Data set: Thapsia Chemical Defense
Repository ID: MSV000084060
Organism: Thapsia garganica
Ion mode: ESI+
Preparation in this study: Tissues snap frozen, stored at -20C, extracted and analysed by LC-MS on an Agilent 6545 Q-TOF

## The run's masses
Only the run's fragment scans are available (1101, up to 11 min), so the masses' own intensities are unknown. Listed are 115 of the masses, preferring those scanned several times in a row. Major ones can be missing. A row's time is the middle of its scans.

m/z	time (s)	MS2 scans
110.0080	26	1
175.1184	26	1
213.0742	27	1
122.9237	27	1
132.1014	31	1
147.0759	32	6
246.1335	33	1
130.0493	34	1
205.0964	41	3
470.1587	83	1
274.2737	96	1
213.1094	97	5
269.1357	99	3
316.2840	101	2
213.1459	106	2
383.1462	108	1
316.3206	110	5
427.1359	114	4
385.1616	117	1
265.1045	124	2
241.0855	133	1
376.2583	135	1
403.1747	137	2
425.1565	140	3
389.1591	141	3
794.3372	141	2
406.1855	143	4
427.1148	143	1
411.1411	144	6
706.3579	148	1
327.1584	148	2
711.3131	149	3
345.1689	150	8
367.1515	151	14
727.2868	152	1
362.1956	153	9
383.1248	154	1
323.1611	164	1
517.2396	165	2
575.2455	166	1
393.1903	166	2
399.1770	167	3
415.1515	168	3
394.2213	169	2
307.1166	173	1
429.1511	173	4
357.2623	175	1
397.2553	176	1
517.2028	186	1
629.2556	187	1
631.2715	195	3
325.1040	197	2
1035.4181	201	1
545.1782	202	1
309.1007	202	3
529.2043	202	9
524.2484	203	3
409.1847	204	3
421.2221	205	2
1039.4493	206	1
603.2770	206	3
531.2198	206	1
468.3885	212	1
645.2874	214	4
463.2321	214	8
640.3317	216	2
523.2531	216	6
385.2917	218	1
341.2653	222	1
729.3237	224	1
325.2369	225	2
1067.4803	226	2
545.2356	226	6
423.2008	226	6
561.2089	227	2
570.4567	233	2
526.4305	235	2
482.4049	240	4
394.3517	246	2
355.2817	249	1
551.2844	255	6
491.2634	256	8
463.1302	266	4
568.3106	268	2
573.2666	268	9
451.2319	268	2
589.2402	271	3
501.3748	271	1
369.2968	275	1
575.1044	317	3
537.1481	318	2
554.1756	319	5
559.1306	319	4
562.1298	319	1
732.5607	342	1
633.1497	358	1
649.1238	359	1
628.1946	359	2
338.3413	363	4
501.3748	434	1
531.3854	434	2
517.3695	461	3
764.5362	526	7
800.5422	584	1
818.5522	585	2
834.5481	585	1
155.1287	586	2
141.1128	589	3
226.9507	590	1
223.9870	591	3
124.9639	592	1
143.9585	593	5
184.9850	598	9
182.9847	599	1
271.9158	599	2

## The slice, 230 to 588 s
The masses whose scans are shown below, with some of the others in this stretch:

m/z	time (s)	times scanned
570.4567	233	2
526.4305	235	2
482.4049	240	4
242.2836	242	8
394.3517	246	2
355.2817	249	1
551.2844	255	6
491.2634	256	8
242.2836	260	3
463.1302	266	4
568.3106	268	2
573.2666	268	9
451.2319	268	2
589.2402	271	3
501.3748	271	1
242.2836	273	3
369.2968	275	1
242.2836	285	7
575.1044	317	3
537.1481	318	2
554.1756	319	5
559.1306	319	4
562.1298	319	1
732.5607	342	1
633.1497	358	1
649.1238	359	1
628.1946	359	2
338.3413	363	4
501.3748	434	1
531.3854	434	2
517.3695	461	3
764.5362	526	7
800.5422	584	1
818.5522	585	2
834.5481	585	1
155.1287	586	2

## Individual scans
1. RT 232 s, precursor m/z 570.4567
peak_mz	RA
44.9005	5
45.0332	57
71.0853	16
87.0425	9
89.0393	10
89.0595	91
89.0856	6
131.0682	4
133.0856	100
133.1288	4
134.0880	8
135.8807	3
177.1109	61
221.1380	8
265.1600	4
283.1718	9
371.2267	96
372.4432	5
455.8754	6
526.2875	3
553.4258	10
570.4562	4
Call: Ion C29H64NO9+, likely [M+NH4]+ of C29H60O9; structure open. Class: Organooxygen compounds.
Assigned peaks: 570.4562 C29H64NO9+ precursor; 553.4258 C29H61O9+ (loss of NH3); 371.2267 C16H35O9+ (loss of C13H29N); 221.1380 C10H21O5+; 177.1109 C8H17O4+; 133.0856 C6H13O3+; 89.0595 C4H9O2+; 89.0393 C7H5+; 71.0853 C5H11+; 45.0332 C2H5O+
Chance of each structure for C29H60O9 [M+NH4]+: CCCCCCCCCCCC(C)OCCOCCOCCOCCOCCOCCOCCOCCO: 0.26; CCCCCCCCCCCCCOCCOCCOCCOCCOCCOCCOCCOCCO: 0.14; CCCCCCCCCCC(CC)OCCOCCOCCOCCOCCOCCOCCOCCO (in silico): 0.04; CCCCCCC(CCCCCC)OCCOCCOCCOCCOCCOCCOCCOCCO (in silico): 0.03; none of these: 0.53

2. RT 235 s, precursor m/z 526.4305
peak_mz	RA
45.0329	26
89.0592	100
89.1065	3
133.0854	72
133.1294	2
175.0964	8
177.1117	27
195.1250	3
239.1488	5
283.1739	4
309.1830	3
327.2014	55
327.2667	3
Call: Ion C27H60NO8+, likely [M+NH4]+ of C27H56O8; structure open. Class: Organooxygen compounds.
Assigned peaks: 327.2014 C14H31O8+ (loss of C13H29N); 283.1739 C12H27O7+; 239.1488 C10H23O6+; 175.0964 C8H15O4+; 45.0329 C2H5O+
Chance of each structure for C27H56O8 [M+NH4]+: CCCCCCCCCCCCCOCCOCCOCCOCCOCCOCCOCCO: 0.19; CCCCCCCCCCCC(C)OCCOCCOCCOCCOCCOCCOCCO (in silico): 0.10; none of these: 0.71

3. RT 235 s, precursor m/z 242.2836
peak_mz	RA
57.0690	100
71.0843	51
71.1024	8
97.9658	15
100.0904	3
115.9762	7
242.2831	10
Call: Composition C16H36N+; not identified further. Class: Organonitrogen compounds.
Assigned peaks: 242.2831 C16H36N+ precursor; 71.0843 C5H11+ (loss of C11H25N); 57.0690 C4H9+ (loss of C12H27N)

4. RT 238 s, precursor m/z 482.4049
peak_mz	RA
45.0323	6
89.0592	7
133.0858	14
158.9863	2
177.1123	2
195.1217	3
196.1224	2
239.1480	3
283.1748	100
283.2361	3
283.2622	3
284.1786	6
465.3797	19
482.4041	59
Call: Ion C25H56NO7+, likely [M+NH4]+ of C25H52O7; structure open. Class: Organooxygen compounds.
Assigned peaks: 482.4041 C25H56NO7+ precursor; 465.3797 C25H53O7+ (loss of NH3); 283.1748 C12H27O7+ (loss of C13H29N); 45.0323 C2H5O+
Chance of each structure for C25H52O7 [M+NH4]+: CCCCCCCCCCCCCOCCOCCOCCOCCOCCOCCO: 0.20; CCCCCCCCCCCC(C)OCCOCCOCCOCCOCCOCCO (in silico): 0.10; none of these: 0.70

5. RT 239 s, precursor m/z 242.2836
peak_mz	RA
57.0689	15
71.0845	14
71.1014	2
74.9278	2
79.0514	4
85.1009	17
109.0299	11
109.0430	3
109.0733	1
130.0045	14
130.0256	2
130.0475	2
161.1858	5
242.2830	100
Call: Composition C16H36N+; not identified further. Class: Organonitrogen compounds.
Assigned peaks: 242.2830 C16H36N+ precursor; 85.1009 C6H13+ (loss of C10H23N); 71.0845 C5H11+ (loss of C11H25N); 57.0689 C4H9+ (loss of C12H27N)

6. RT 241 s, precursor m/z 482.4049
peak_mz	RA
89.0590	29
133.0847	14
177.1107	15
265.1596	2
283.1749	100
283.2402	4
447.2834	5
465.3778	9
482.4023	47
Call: Ion C25H56NO7+, likely [M+NH4]+ of C25H52O7; structure open. Class: Organooxygen compounds.
Assigned peaks: 482.4023 C25H56NO7+ precursor; 465.3778 C25H53O7+ (loss of NH3); 283.1749 C12H27O7+ (loss of C13H29N)
Chance of each structure for C25H52O7 [M+NH4]+: CCCCCCCCCCCCCOCCOCCOCCOCCOCCOCCO: 0.20; CCCCCCCCCCCC(C)OCCOCCOCCOCCOCCOCCO (in silico): 0.10; none of these: 0.70

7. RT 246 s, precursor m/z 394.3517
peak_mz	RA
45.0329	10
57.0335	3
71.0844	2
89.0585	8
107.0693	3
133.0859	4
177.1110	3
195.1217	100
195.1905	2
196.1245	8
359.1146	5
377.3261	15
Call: Ion C21H48NO5+, likely [M+NH4]+ of C21H44O5; structure open. Class: Organooxygen compounds.
Assigned peaks: 377.3261 C21H45O5+ (loss of NH3); 195.1217 C8H19O5+ (loss of C13H29N); 45.0329 C2H5O+
Chance of each structure for C21H44O5 [M+NH4]+: 2-[2-[2-(2-tridecoxyethoxy)ethoxy]ethoxy]ethanol, CCCCCCCCCCCCCOCCOCCOCCOCCO: 0.25; 2-[2-[2-[2-(11-methyldodecoxy)ethoxy]ethoxy]ethoxy]ethanol, CC(C)CCCCCCCCCCOCCOCCOCCOCCO: 0.03; none of these: 0.72

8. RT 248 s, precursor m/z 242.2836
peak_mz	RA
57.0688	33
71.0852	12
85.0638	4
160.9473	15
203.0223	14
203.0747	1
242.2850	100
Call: Composition C16H36N+; not identified further.
Assigned peaks: 242.2850 C16H36N+ precursor; 71.0852 C5H11+ (loss of C11H25N); 57.0688 C4H9+ (loss of C12H27N)

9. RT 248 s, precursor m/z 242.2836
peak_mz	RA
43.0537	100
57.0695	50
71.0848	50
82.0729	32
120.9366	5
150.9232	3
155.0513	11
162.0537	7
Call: Composition C16H36N+; not identified further. Class: Organonitrogen compounds.
Assigned peaks: 71.0848 C5H11+ (loss of C11H25N); 57.0695 C4H9+ (loss of C12H27N); 43.0537 C3H7+ (loss of C13H29N)

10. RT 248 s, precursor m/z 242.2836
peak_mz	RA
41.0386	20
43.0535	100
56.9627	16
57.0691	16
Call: Composition C16H36N+; not identified further. Class: Organonitrogen compounds.
Assigned peaks: 57.0691 C4H9+ (loss of C12H27N); 43.0535 C3H7+ (loss of C13H29N); 41.0386 C3H5+

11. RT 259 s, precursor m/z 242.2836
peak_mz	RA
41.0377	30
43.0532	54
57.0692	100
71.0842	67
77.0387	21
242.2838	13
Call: Composition C16H36N+; not identified further. Class: Organonitrogen compounds.
Assigned peaks: 242.2838 C16H36N+ precursor; 71.0842 C5H11+ (loss of C11H25N); 57.0692 C4H9+ (loss of C12H27N); 43.0532 C3H7+ (loss of C13H29N); 41.0377 C3H5+

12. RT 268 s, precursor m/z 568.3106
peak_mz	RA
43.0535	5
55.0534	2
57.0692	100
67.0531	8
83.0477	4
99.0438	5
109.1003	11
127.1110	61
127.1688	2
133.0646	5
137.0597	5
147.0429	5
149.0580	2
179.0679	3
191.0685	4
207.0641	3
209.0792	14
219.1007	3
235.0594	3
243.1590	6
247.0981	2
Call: Ion C29H46NO10+, likely [M+NH4]+ of C29H42O10; structure open. Class: Benzodioxoles.
Assigned peaks: 243.1590 C13H23O4+; 209.0792 C11H13O4+; 147.0429 C9H7O2+; 137.0597 C8H9O2+; 133.0646 C9H9O+; 127.1110 C8H15O+; 109.1003 C8H13+; 99.0438 C5H7O2+; 83.0477 C5H7O+; 67.0531 C5H7+; 57.0692 C4H9+; 43.0535 C3H7+
Chance of each structure for C29H42O10 [M+NH4]+: Neohelmanthicin B, CC=C(C)C(=O)OC(c1cc(OC)c2c(c1)OCO2)C(C)OC(=O)C(C)(O)C(C)OC(=O)CCCCCCC: 0.35; none of these: 0.65

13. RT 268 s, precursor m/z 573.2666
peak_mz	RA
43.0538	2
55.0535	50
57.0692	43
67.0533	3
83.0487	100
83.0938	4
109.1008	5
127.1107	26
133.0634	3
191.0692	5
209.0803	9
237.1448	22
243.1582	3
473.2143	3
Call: Comes out with scan 12, and the two masses fit one molecule, C29H42O10, as [M+NH4]+ there and [M+Na]+ here. [M+Na]+ of C29H42O10, probably Neohelmanthicin B, CC=C(C)C(=O)OC(c1cc(OC)c2c(c1)OCO2)C(C)OC(=O)C(C)(O)C(C)OC(=O)CCCCCCC.
Assigned peaks: 237.1448 C12H22NaO3+; 209.0803 C11H13O4+; 191.0692 C11H11O3+; 127.1107 C8H15O+; 109.1008 C8H13+; 83.0487 C5H7O+; 57.0692 C4H9+; 55.0535 C4H7+
Chance of each structure for C29H42O10 [M+Na]+: Neohelmanthicin B, CC=C(C)C(=O)OC(c1cc(OC)c2c(c1)OCO2)C(C)OC(=O)C(C)(O)C(C)OC(=O)CCCCCCC: 0.77; none of these: 0.23

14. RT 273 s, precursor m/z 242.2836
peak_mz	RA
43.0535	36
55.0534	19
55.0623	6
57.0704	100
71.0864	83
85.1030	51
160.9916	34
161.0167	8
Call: Composition C16H36N+; not identified further. Class: Organonitrogen compounds.
Assigned peaks: 71.0864 C5H11+ (loss of C11H25N); 57.0704 C4H9+ (loss of C12H27N); 55.0534 C4H7+; 43.0535 C3H7+ (loss of C13H29N)

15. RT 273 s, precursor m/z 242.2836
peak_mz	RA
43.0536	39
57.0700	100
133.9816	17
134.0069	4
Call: Composition C16H36N+; not identified further. Class: Organonitrogen compounds.
Assigned peaks: 57.0700 C4H9+ (loss of C12H27N); 43.0536 C3H7+ (loss of C13H29N)

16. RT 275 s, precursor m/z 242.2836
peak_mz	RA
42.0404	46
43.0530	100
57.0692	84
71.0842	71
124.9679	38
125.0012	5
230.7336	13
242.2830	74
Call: Composition C16H36N+; not identified further. Class: Organonitrogen compounds.
Assigned peaks: 242.2830 C16H36N+ precursor; 71.0842 C5H11+ (loss of C11H25N); 57.0692 C4H9+ (loss of C12H27N); 43.0530 C3H7+ (loss of C13H29N)

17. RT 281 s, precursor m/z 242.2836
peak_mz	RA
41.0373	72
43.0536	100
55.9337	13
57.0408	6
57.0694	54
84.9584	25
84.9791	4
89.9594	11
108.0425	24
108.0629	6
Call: Composition C16H36N+; not identified further. Class: Organonitrogen compounds.
Assigned peaks: 57.0694 C4H9+ (loss of C12H27N); 43.0536 C3H7+ (loss of C13H29N); 41.0373 C3H5+

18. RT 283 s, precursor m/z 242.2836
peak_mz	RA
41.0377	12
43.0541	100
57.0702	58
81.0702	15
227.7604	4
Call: Composition C16H36N+; not identified further. Class: Organonitrogen compounds.
Assigned peaks: 57.0702 C4H9+ (loss of C12H27N); 43.0541 C3H7+ (loss of C13H29N); 41.0377 C3H5+

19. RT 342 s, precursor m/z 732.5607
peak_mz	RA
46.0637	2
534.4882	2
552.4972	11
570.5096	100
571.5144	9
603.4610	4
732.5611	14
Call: Lipid HexCer 34:1;O4 (C40H77NO10, [M+H]+); chains and positions are not fixed.
Assigned peaks: 732.5611 C40H78NO10+ precursor; 603.4610 C37H63O6+; 570.5096 C34H68NO5+ (loss of C6H10O5); 552.4972 C34H66NO4+ (loss of C6H12O6)

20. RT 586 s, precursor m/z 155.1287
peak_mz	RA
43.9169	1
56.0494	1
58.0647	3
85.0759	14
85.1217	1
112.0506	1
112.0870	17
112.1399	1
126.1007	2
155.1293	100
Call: Ion C7H15N4+, likely [M+H]+ of C7H14N4; structure open.
Assigned peaks: 155.1293 C7H15N4+ precursor; 112.0870 C5H10N3+ (loss of C2H5N); 85.0759 C4H9N2+ (loss of C3H6N2); 58.0647 C3H8N+ (loss of C4H7N3); 56.0494 C3H6N+ (loss of C4H9N3)
Chance of each structure: 1,3,6,8-tetrazatricyclo[4.3.1.13,8]undecane, C1CN2CN3CN1CN(C2)C3 as [M+H]+: 0.35; 2-methyl-1,3,5,7-tetrazatricyclo[3.3.1.13,7]decane, CC1N2CN3CN(C2)CN1C3 as [M+H]+: 0.13; 1-methyl-3,5,7-triaza-1-azoniatricyclo[3.3.1.13,7]decane, C[N+]12CN3CN(CN(C3)C1)C2 as [M]+: 0.04; none of these: 0.48

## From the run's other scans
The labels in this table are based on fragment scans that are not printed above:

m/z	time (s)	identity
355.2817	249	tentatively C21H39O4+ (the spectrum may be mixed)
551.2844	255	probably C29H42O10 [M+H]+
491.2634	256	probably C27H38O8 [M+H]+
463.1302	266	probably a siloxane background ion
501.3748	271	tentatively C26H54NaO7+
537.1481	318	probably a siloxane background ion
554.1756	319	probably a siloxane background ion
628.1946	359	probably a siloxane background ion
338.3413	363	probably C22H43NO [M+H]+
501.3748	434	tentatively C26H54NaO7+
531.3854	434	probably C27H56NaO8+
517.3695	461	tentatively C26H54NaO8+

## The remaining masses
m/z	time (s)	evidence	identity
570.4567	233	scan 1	probably C29H60O9 [M+NH4]+
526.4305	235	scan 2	probably C27H56O8 [M+NH4]+
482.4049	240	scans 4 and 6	probably C25H52O7 [M+NH4]+
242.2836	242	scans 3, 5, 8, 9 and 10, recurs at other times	C16H36N+ (perhaps background, or a peak's tail)
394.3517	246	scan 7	probably C21H44O5 [M+NH4]+
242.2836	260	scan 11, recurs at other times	C16H36N+ (perhaps background, or a peak's tail)
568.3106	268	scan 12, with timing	probably [M+NH4]+ of the molecule that gives 573.2666 (likely Neohelmanthicin B)
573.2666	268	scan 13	likely Neohelmanthicin B, C29H42O10 [M+Na]+
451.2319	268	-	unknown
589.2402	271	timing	probably [M+K]+ of the molecule that gives 573.2666 (likely Neohelmanthicin B)
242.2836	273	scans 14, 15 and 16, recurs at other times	C16H36N+ (perhaps background, or a peak's tail)
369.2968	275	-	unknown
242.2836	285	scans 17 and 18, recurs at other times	C16H36N+ (perhaps background, or a peak's tail)
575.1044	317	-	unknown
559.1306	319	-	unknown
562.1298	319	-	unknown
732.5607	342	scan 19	HexCer 34:1;O4, C40H77NO10 [M+H]+
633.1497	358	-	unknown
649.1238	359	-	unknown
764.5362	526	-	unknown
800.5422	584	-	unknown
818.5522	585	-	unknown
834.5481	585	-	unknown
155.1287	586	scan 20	probably C7H14N4 [M+H]+

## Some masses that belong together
- At 268 s, 3 masses probably come from one molecule, likely Neohelmanthicin B (C29H42O10): 573.2666 [M+Na]+, 568.3106 [M+NH4]+ and 589.2402 [M+K]+.